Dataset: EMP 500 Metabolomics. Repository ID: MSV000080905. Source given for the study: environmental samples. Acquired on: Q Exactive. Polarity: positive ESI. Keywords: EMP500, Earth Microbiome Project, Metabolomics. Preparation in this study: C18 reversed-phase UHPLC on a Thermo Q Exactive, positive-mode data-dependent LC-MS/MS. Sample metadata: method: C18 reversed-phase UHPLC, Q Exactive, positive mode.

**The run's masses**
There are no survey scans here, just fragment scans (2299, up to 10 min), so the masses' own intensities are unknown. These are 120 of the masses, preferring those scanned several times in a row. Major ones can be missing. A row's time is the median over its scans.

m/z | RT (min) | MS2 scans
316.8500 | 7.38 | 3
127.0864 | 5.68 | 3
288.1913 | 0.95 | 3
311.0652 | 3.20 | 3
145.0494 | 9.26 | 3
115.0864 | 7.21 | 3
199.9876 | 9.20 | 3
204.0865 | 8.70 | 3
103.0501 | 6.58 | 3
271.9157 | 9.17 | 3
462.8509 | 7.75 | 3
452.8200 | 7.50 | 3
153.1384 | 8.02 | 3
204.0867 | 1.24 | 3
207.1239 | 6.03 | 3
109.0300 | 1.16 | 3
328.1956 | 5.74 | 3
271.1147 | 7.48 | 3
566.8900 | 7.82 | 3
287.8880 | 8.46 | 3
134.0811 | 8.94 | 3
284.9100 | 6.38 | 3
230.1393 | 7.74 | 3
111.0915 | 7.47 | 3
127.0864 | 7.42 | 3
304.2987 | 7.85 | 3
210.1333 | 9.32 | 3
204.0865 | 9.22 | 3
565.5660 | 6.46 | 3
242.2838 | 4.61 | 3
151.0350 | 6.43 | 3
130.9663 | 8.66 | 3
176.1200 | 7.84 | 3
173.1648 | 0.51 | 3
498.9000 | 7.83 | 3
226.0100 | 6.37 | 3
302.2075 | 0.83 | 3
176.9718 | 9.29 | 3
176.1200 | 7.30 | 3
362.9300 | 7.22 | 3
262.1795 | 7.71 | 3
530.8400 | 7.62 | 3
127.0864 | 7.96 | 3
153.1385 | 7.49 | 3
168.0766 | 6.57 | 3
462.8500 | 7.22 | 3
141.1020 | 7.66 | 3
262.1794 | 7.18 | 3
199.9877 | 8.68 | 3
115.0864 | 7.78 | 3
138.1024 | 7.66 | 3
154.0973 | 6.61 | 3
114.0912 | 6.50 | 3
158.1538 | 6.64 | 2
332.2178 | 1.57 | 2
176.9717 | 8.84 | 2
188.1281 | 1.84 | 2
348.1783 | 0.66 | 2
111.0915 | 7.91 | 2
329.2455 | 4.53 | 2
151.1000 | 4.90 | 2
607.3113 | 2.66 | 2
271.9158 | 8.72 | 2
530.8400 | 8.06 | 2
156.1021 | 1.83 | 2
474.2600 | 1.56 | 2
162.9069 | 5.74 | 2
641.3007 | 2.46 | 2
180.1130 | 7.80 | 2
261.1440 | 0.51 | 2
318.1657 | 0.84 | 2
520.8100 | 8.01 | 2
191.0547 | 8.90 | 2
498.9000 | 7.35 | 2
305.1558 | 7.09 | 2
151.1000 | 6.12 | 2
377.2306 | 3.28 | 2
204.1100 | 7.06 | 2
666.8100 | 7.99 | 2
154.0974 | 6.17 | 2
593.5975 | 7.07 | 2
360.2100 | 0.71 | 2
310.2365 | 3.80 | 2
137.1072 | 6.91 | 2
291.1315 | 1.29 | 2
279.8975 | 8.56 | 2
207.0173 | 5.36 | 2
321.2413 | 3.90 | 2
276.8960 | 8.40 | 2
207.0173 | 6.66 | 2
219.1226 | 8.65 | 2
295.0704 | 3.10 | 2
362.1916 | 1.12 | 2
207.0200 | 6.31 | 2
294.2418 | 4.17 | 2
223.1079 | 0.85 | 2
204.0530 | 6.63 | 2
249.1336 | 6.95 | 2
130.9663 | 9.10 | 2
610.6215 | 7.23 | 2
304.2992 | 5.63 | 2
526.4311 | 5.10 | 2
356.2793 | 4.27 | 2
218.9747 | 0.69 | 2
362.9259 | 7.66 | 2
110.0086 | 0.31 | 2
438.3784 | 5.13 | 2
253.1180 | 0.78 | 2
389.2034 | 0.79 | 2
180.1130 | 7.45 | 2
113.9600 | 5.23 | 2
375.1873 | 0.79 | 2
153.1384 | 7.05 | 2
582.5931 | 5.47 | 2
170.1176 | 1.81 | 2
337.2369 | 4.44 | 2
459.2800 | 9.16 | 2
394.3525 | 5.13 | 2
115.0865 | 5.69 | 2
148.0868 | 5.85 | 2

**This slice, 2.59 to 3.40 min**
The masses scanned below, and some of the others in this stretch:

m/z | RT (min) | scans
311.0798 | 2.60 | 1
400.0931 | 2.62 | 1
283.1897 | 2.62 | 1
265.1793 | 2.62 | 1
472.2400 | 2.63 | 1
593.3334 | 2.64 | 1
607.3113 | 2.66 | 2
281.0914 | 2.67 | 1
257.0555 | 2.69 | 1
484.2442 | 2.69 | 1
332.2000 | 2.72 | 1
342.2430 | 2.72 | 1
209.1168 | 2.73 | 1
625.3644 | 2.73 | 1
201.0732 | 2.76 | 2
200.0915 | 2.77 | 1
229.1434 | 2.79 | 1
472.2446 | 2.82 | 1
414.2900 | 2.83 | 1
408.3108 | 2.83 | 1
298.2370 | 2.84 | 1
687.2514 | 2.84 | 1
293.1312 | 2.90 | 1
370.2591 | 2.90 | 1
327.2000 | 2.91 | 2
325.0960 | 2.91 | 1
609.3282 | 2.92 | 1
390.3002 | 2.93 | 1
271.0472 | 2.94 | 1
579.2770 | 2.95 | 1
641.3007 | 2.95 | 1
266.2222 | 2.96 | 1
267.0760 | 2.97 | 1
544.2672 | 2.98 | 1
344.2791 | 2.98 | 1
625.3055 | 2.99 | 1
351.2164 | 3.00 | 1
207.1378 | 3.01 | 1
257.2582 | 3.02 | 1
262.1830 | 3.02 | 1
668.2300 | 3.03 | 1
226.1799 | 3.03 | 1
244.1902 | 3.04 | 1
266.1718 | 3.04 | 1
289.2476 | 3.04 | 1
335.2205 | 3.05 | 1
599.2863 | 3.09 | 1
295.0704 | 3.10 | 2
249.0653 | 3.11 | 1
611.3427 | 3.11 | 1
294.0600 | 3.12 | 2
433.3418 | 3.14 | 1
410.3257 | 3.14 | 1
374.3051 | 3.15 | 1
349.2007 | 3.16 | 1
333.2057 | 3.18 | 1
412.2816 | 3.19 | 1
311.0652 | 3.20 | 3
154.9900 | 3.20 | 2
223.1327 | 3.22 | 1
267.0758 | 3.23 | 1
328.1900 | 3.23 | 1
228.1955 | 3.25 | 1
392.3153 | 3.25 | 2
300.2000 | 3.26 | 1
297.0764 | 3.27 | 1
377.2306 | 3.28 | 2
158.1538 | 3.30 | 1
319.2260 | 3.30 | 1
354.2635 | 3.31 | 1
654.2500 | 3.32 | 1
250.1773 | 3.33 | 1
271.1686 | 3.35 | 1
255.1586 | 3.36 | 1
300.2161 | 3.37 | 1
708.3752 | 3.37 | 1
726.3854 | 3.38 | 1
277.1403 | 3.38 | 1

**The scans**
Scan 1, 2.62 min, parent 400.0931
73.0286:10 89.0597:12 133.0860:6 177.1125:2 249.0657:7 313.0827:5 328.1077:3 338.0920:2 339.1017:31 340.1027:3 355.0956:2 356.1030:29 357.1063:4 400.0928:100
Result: Mass differences fit CO2 to 356.1030. Formula candidates: C22H14N3O5+, score 0.50. Top candidate: [M+H]+ of C22H13N3O5. If C22H14N3O5+: fragment formulas: 356.1030 C21H14N3O3+, 338.0920 C21H12N3O2+, 328.1077 C20H14N3O2+, 249.0657 C15H9N2O2+.

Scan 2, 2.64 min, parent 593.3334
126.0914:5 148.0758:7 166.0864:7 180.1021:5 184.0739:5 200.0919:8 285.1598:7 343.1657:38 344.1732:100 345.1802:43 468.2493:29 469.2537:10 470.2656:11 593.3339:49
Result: Ion C33H45N4O6+, likely [M+H]+ of C33H44N4O6; structure open. Likely class: Tetrapyrroles and derivatives.
Peak assignments: 126.0914: C7H12NO+; 148.0758: C9H10NO+; 166.0864: C9H12NO2+; 180.1021: C10H14NO2+; 200.0919: C9H14NO4+; 285.1598: C17H21N2O2+; 343.1657: C19H23N2O4+; 344.1732: C19H24N2O4+•; 345.1802: C19H25N2O4+; 468.2493: C26H34N3O5+; 470.2656: C26H36N3O5+; 593.3339: precursor
Ranked candidates for C33H44N4O6 [M+H]+: CCC1=C(C)C(Cc2[nH]c(C=C3N=C(CC4NC(=O)C(C)C4CC)C(C)=C3CCC(=O)O)c(CCC(=O)O)c2C)NC1=O (in silico) (0.16); something else (0.84)

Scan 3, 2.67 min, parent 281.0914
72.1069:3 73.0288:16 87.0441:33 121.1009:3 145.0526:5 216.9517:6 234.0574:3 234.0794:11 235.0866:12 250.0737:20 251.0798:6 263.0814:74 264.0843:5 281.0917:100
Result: Tentative composition C16H13N2O3+.
Peak assignments: 73.0288: C3H5O2+; 87.0441: C4H7O2+; 234.0794: C15H10N2O+•; 235.0866: C15H11N2O+ (CH2O2 lost); 250.0737: C15H10N2O2+•; 263.0814: C16H11N2O2+ (H2O lost); 281.0917: precursor

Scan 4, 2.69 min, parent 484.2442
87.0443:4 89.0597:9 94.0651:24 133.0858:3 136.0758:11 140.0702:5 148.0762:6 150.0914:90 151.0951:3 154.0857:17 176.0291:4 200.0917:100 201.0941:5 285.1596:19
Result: Tentative composition C26H34N3O6+.
Peak assignments: 87.0443: C4H7O2+; 94.0651: C6H8N+; 136.0758: C8H10NO+; 140.0702: C7H10NO2+; 148.0762: C9H10NO+; 150.0914: C9H12NO+; 154.0857: C8H12NO2+; 200.0917: C9H14NO4+; 285.1596: C17H21N2O2+

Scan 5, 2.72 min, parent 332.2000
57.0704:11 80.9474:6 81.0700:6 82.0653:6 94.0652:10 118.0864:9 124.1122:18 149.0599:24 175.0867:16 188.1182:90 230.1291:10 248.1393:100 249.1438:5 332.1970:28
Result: Fragments with one fitting formula: 124.1122 C8H14N+, 118.0864 C5H12NO2+, 94.0652 C6H8N+, 82.0653 C5H8N+, 81.0700 C6H9+, 57.0704 C4H9+.

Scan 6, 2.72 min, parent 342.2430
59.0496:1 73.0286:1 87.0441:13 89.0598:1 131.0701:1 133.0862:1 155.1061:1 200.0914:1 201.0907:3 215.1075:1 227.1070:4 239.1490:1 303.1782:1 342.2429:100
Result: Formula candidates: C22H32NO2+, score 0.64. Top candidate: [M+H]+ of C22H31NO2. If C22H32NO2+: fragment formulas: 227.1070 C15H15O2+, 215.1075 C14H15O2+, 201.0907 C13H13O2+, 155.1061 C9H15O2+, 87.0441 C4H7O2+, 73.0286 C3H5O2+, 59.0496 C3H7O+.

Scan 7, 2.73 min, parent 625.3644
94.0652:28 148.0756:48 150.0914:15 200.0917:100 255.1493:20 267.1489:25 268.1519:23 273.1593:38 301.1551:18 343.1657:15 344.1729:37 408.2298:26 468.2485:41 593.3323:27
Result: Fragments with one fitting formula: 150.0914 C9H12NO+, 94.0652 C6H8N+.

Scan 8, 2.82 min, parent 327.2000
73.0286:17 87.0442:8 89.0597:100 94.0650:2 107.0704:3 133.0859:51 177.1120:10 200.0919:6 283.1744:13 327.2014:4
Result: [M+H]+ of C14H30O8, probably heptaethylene glycol, OCCOCCOCCOCCOCCOCCOCCO. Likely class: Organooxygen compounds.
Peak assignments: 73.0286: C3H5O2+; 87.0442: C4H7O2+; 89.0597: C4H9O2+ (piece *CCOCCO); 133.0859: C6H13O3+ (piece *CCOCCOCCO); 177.1120: C8H17O4+ (piece *CCOCCOCCOCCO); 283.1744: C12H27O7+ (C2H4O lost); 327.2014: precursor
Ranked candidates for C14H30O8 [M+H]+: heptaethylene glycol, OCCOCCOCCOCCOCCOCCOCCO (0.74); something else (0.26)

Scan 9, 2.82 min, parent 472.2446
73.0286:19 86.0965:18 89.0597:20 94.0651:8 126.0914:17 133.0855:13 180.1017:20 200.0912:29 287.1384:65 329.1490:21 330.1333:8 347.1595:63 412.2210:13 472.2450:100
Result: Fragments with one fitting formula: 126.0914 C7H12NO+, 94.0651 C6H8N+, 89.0597 C4H9O2+, 86.0965 C5H12N+, 73.0286 C3H5O2+. Commonly read as 89.0597 (polyethylene glycol unit), 86.0965 (leucine or isoleucine immonium), though other structures fit. Formula candidates: C25H34N3O6+, score 0.10.

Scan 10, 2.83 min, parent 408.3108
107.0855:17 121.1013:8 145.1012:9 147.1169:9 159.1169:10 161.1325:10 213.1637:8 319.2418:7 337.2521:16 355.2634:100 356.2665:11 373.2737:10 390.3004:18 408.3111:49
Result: Tentatively 7alpha-hydroxy-3-oxo-5beta-cholan-24-oate, CC(CCC(=O)O)C1CCC2C3C(O)CC4CC(=O)CCC4(C)C3CCC12C or a related isomer (C24H38O4, [M+NH4]+). Likely class: Steroids and steroid derivatives.
Peak assignments: 107.0855: C8H11+; 121.1013: C9H13+; 145.1012: C11H13+; 147.1169: C11H15+; 159.1169: C12H15+; 161.1325: C12H17+; 213.1637: C16H21+; 319.2418: C24H31+; 337.2521: C24H33O+; 355.2634: C24H35O2+ (2 H2O + NH3 lost); 373.2737: C24H37O3+ (H2O + NH3 lost); 390.3004: C24H40NO3+ (H2O lost); 408.3111: precursor

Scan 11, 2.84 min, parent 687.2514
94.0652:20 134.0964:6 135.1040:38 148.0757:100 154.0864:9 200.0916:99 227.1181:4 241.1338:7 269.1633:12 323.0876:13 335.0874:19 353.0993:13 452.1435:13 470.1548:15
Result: Fragments with one fitting formula: 154.0864 C8H12NO2+, 134.0964 C9H12N+, 94.0652 C6H8N+.

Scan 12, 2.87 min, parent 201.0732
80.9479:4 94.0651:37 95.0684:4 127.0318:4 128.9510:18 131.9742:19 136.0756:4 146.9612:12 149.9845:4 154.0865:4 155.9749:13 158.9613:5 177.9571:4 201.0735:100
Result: Reads as inorganic or metal-containing ion. A better scan would help confirm this.

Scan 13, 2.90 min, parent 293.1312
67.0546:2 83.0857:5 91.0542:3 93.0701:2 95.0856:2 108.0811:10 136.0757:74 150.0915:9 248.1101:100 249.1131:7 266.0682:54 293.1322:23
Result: Mass differences fit CH3NO to 248.1101. Fragments with one fitting formula: 150.0915 C9H12NO+, 136.0757 C8H10NO+, 108.0811 C7H10N+, 83.0857 C6H11+. Commonly read as 136.0757 (tyrosine immonium), though other structures fit.

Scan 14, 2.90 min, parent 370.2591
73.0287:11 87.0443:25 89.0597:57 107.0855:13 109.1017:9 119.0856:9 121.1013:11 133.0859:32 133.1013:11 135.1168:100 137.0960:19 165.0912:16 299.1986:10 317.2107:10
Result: Tentative composition C20H36NO5+.
Peak assignments: 73.0287: C3H5O2+; 87.0443: C4H7O2+; 107.0855: C8H11+; 109.1017: C8H13+; 119.0856: C9H11+; 121.1013: C9H13+; 133.1013: C10H13+; 135.1168: C10H15+; 137.0960: C9H13O+; 165.0912: C10H13O2+; 317.2107: C20H29O3+ (2 H2O + NH3 lost)

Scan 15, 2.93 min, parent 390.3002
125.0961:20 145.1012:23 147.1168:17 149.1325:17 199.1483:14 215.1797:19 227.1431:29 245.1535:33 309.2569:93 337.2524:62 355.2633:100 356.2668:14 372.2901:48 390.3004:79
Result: Ion formula C24H40NO3+; adduct and structure open. Likely class: Steroids and steroid derivatives.
Peak assignments: 125.0961: C8H13O+; 145.1012: C11H13+; 147.1168: C11H15+; 149.1325: C11H17+; 199.1483: C15H19+; 215.1797: C16H23+; 245.1535: C16H21O2+; 309.2569: C23H33+; 337.2524: C24H33O+ (2 H2O + NH3 lost); 355.2633: C24H35O2+ (H2O + NH3 lost); 372.2901: C24H38NO2+ (H2O lost); 390.3004: precursor

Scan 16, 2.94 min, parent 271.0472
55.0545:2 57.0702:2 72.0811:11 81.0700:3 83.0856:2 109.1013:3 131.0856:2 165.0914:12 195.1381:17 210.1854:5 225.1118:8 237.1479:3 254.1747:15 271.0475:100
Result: Fragments with one fitting formula: 83.0856 C6H11+, 81.0700 C6H9+, 57.0702 C4H9+, 55.0545 C4H7+.

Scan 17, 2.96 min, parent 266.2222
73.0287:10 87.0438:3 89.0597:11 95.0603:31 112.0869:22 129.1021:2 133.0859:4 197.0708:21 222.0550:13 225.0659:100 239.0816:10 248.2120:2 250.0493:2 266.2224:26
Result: Fragments with one fitting formula: 112.0869 C5H10N3+, 95.0603 C5H7N2+.

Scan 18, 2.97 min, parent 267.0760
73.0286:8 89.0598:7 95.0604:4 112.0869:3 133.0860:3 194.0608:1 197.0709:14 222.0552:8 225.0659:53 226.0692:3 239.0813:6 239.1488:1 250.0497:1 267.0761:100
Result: Ion formula C15H11N2O3+; adduct and structure open.
Peak assignments: 73.0286: C3H5O2+; 197.0709: C12H9N2O+ (C3H2O2 lost); 222.0552: C14H8NO2+ (CH3NO lost); 225.0659: C13H9N2O2+ (C2H2O lost); 239.0813: C14H11N2O2+ (CO lost); 267.0761: precursor

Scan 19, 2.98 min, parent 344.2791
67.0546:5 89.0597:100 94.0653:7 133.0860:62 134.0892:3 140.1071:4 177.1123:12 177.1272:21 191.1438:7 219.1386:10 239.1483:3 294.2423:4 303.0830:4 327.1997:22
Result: Ion C19H38NO4+, likely [M+NH4]+ of C19H34O4; structure open. A better scan would help confirm this.
Peak assignments: 67.0546: C5H7+; 177.1272: C12H17O+

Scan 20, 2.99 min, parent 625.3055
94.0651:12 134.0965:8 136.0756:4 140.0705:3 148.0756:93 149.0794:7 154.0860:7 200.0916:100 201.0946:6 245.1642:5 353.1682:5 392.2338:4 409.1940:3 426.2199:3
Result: Ion C33H45N4O6S+, likely [M+H]+ of C33H44N4O6S; structure open.
Peak assignments: 94.0651: C6H8N+; 134.0965: C9H12N+; 148.0756: C9H10NO+; 154.0860: C8H12NO2+; 200.0916: C9H14NO4+; 245.1642: C15H21N2O+; 353.1682: C21H25N2OS+

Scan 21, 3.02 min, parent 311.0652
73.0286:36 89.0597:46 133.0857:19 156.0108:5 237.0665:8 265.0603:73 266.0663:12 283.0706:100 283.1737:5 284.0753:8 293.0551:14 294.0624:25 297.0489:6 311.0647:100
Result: Ion C16H11N2O5+, likely [M+H]+ of C16H10N2O5; structure open. A better scan would help confirm this.
Peak assignments: 237.0665: C14H9N2O2+ (C2H2O3 lost); 265.0603: C15H9N2O3+ (CH2O2 lost); 283.0706: C15H11N2O4+ (CO lost); 293.0551: C16H9N2O4+ (H2O lost); 294.0624: C16H10N2O4+•; 311.0647: precursor

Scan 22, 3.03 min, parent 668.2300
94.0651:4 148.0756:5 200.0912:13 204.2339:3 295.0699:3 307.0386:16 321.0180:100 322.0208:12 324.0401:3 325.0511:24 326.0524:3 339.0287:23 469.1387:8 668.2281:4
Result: Formula candidates: C27H43NO16P+, score 0.39.

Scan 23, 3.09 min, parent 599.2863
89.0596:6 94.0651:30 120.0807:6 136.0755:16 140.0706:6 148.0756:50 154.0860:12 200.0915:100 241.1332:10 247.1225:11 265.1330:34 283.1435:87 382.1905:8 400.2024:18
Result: Tentative composition C34H39N4O6+.
Peak assignments: 94.0651: C6H8N+; 120.0807: C8H10N+; 136.0755: C8H10NO+; 140.0706: C7H10NO2+; 148.0756: C9H10NO+; 154.0860: C8H12NO2+; 200.0915: C9H14NO4+; 241.1332: C15H17N2O+; 247.1225: C17H15N2+; 265.1330: C17H17N2O+; 283.1435: C17H19N2O2+; 382.1905: C25H24N3O+; 400.2024: C25H26N3O2+

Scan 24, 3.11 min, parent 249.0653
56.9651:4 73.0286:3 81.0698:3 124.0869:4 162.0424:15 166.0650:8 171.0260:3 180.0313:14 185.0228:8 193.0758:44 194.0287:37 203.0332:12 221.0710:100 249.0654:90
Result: Tentative composition C15H9N2O2+. This ion alone may not settle the call.
Peak assignments: 166.0650: C12H8N+ (C3HNO2 lost); 193.0758: C13H9N2+ (C2O2 lost); 221.0710: C14H9N2O+ (CO lost); 249.0654: precursor

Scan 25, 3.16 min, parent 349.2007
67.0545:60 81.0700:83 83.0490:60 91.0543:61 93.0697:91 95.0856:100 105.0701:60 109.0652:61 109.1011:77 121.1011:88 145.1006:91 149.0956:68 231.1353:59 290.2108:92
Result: Ion formula C20H29O5+; adduct and structure open.
Peak assignments: 67.0545: C5H7+; 81.0700: C6H9+; 83.0490: C5H7O+; 91.0543: C7H7+; 93.0697: C7H9+; 95.0856: C7H11+; 105.0701: C8H9+; 109.0652: C7H9O+; 109.1011: C8H13+; 121.1011: C9H13+; 145.1006: C11H13+; 149.0956: C10H13O+

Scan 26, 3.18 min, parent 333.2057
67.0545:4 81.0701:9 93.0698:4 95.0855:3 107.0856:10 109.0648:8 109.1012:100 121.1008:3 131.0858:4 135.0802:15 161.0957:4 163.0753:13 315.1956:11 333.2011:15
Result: Ion formula C20H29O4+; adduct and structure open.
Peak assignments: 67.0545: C5H7+; 81.0701: C6H9+; 107.0856: C8H11+; 109.0648: C7H9O+; 109.1012: C8H13+; 131.0858: C10H11+; 135.0802: C9H11O+; 163.0753: C10H11O2+; 315.1956: C20H27O3+ (H2O lost)

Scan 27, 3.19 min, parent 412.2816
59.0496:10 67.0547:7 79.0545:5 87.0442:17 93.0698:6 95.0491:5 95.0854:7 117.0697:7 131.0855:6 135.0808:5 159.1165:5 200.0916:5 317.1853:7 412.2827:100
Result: Fragments with one fitting formula: 159.1165 C12H15+, 135.0808 C9H11O+, 131.0855 C10H11+, 117.0697 C9H9+, 95.0854 C7H11+, 93.0698 C7H9+, 87.0442 C4H7O2+, 79.0545 C6H7+, 67.0547 C5H7+, 59.0496 C3H7O+. Formula candidates: C19H43NO6P+, score 0.32.

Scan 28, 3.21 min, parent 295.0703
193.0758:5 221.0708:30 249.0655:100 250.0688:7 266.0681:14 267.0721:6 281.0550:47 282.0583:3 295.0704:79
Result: Ion formula C16H11N2O4+; adduct and structure open.
Peak assignments: 193.0758: C13H9N2+; 221.0708: C14H9N2O+ (C2H2O3 lost); 249.0655: C15H9N2O2+ (CH2O2 lost); 266.0681: C15H10N2O3+•; 281.0550: C15H9N2O4+ (CH2 lost); 295.0704: precursor

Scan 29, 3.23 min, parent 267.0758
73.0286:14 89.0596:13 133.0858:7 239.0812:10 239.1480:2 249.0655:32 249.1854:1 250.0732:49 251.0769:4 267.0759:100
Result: Ion C15H11N2O3+, likely [M+H]+ of C15H10N2O3; structure open.
Peak assignments: 73.0286: C3H5O2+; 239.0812: C14H11N2O2+ (CO lost); 249.0655: C15H9N2O2+ (H2O lost); 250.0732: C15H10N2O2+•; 267.0759: precursor
Ranked candidates for C15H10N2O3 [M+H]+: COc1ccc2c3cc[n+]([O-])c4ccc(=O)n(c2c1)c34 (0.04); 2,12-dihydroxybenzimidazolo[2,1-a]isoquinolin-3-one, O=c1cc2ccn3c4ccccc4n(O)c3c-2cc1O (0.04); [O-][n+]1c2c(O)cccc2cc2c1c1ccccc1n2O (in silico) (0.03); something else (0.89)

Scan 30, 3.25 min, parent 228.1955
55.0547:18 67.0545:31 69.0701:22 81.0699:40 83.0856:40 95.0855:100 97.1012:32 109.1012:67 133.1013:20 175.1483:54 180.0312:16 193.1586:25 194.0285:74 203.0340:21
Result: Ion formula C13H26NO2+; adduct and structure open. Likely class: Fatty Acyls.
Peak assignments: 55.0547: C4H7+; 67.0545: C5H7+; 69.0701: C5H9+; 81.0699: C6H9+; 83.0856: C6H11+; 95.0855: C7H11+; 97.1012: C7H13+; 109.1012: C8H13+; 133.1013: C10H13+; 175.1483: C13H19+ (2 H2O + NH3 lost); 193.1586: C13H21O+ (H2O + NH3 lost)

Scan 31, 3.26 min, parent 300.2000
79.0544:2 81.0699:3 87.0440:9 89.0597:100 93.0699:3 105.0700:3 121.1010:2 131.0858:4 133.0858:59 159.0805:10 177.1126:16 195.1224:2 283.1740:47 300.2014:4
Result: C12H26O7, seen as [M+NH4]+; assigned to Hexaethylene glycol, OCCOCCOCCOCCOCCOCCO. Likely class: Organooxygen compounds.
Peak assignments: 87.0440: C4H7O2+; 89.0597: C4H9O2+ (piece *CCOCCO); 131.0858: C10H11+; 133.0858: C6H13O3+ (piece *CCOCCOCCO); 159.0805: C11H11O+; 283.1740: C12H27O7+ (NH3 lost); 300.2014: precursor
Ranked candidates for C12H26O7 [M+NH4]+: Hexaethylene glycol, OCCOCCOCCOCCOCCOCCO (0.92); something else (0.08)

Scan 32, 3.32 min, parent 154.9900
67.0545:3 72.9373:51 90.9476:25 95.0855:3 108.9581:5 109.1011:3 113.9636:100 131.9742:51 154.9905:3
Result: Reads as inorganic or metal-containing ion.

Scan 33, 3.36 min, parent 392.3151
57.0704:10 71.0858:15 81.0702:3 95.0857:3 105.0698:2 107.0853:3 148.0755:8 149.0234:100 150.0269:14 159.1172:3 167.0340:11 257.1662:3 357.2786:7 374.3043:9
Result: Ion formula C24H42NO3+; adduct and structure open.
Peak assignments: 57.0704: C4H9+; 71.0858: C5H11+; 149.0234: C8H5O3+; 357.2786: C24H37O2+ (H2O + NH3 lost); 374.3043: C24H40NO2+ (H2O lost)

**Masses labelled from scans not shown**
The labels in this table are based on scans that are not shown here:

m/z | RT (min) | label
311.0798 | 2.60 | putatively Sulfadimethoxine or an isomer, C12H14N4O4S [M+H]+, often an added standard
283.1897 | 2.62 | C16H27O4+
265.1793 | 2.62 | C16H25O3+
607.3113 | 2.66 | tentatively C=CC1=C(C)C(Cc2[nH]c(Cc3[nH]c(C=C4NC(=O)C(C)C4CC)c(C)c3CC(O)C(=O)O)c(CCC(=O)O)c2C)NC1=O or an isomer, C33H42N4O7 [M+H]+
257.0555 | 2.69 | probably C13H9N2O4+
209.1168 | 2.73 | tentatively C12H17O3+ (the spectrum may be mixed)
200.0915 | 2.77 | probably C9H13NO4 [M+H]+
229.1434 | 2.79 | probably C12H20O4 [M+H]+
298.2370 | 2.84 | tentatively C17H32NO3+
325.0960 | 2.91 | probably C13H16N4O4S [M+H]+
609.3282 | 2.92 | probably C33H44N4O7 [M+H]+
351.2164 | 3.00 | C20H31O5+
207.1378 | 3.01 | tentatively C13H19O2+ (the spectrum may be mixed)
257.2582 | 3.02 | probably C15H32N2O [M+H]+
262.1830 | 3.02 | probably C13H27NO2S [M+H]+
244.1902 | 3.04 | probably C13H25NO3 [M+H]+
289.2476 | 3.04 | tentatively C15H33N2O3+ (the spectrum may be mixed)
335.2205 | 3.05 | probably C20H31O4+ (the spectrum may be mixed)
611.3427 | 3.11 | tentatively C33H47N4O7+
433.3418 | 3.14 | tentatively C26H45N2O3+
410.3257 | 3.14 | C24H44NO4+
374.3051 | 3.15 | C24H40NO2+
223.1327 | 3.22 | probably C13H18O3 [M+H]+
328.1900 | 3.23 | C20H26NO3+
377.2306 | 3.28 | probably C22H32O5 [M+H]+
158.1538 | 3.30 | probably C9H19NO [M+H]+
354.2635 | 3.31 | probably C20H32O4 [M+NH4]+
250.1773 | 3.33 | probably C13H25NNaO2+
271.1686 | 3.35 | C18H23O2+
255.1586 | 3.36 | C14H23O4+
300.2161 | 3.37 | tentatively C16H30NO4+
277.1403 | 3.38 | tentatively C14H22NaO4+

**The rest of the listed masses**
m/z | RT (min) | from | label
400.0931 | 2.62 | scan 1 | unassigned
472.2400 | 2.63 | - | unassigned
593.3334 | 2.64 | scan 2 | probably C33H44N4O6 [M+H]+
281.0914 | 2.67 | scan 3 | tentatively C16H13N2O3+
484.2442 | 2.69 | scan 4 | tentatively C26H34N3O6+
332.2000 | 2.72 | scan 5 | unassigned
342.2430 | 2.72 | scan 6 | unassigned
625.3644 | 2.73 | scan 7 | unassigned
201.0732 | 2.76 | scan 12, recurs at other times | probably an inorganic or metal-containing ion (perhaps background, or a peak's tail)
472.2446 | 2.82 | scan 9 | unassigned
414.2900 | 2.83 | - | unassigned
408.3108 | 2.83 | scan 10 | tentatively 7alpha-hydroxy-3-oxo-5beta-cholan-24-oate or an isomer, C24H38O4 [M+NH4]+
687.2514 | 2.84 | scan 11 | unassigned
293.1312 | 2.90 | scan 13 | unassigned
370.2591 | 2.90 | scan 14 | tentatively C20H36NO5+
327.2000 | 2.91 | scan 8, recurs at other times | likely heptaethylene glycol, C14H30O8 [M+H]+, usually a lab contaminant (perhaps background, or a peak's tail)
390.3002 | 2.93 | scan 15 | C24H40NO3+
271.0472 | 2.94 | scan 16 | unassigned
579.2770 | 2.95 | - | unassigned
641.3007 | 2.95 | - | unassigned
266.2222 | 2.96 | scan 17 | unassigned
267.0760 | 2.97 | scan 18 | C15H11N2O3+
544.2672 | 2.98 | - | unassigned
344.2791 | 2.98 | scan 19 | probably C19H34O4 [M+NH4]+
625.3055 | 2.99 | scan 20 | probably C33H44N4O6S [M+H]+
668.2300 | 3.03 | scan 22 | unassigned
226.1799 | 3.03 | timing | probably [M+H-H2O]+ of the molecule that gives 244.1902 (C13H25NO3)
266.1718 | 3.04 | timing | probably [M+Na]+ of the molecule that gives 244.1902 (C13H25NO3)
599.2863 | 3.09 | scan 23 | tentatively C34H39N4O6+
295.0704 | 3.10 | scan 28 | C16H11N2O4+
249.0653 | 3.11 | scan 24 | tentatively C15H9N2O2+
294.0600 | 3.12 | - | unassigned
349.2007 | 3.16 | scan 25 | C20H29O5+
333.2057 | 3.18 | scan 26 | C20H29O4+
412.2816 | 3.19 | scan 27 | unassigned
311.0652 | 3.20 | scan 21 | probably C16H10N2O5 [M+H]+
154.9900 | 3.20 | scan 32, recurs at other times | probably an inorganic or metal-containing ion (perhaps background, or a peak's tail)
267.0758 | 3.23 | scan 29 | probably C15H10N2O3 [M+H]+
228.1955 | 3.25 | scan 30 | C13H26NO2+
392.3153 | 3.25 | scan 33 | C24H42NO3+
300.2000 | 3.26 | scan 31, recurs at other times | Hexaethylene glycol, C12H26O7 [M+NH4]+, usually a lab contaminant (perhaps background, or a peak's tail)
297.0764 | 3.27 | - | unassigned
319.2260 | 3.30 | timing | probably [M+H-H2O]+ of the molecule that gives 354.2635 (C20H32O4)
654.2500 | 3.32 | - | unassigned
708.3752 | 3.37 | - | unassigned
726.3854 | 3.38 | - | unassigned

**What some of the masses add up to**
- At 3.04 min, 3 masses probably come from one molecule, C13H25NO3: 244.1902 [M+H]+, 266.1718 [M+Na]+ and 226.1799 [M+H-H2O]+.
- At 3.31 min, 2 masses probably come from one molecule, C20H32O4: 354.2635 [M+NH4]+ and 319.2260 [M+H-H2O]+.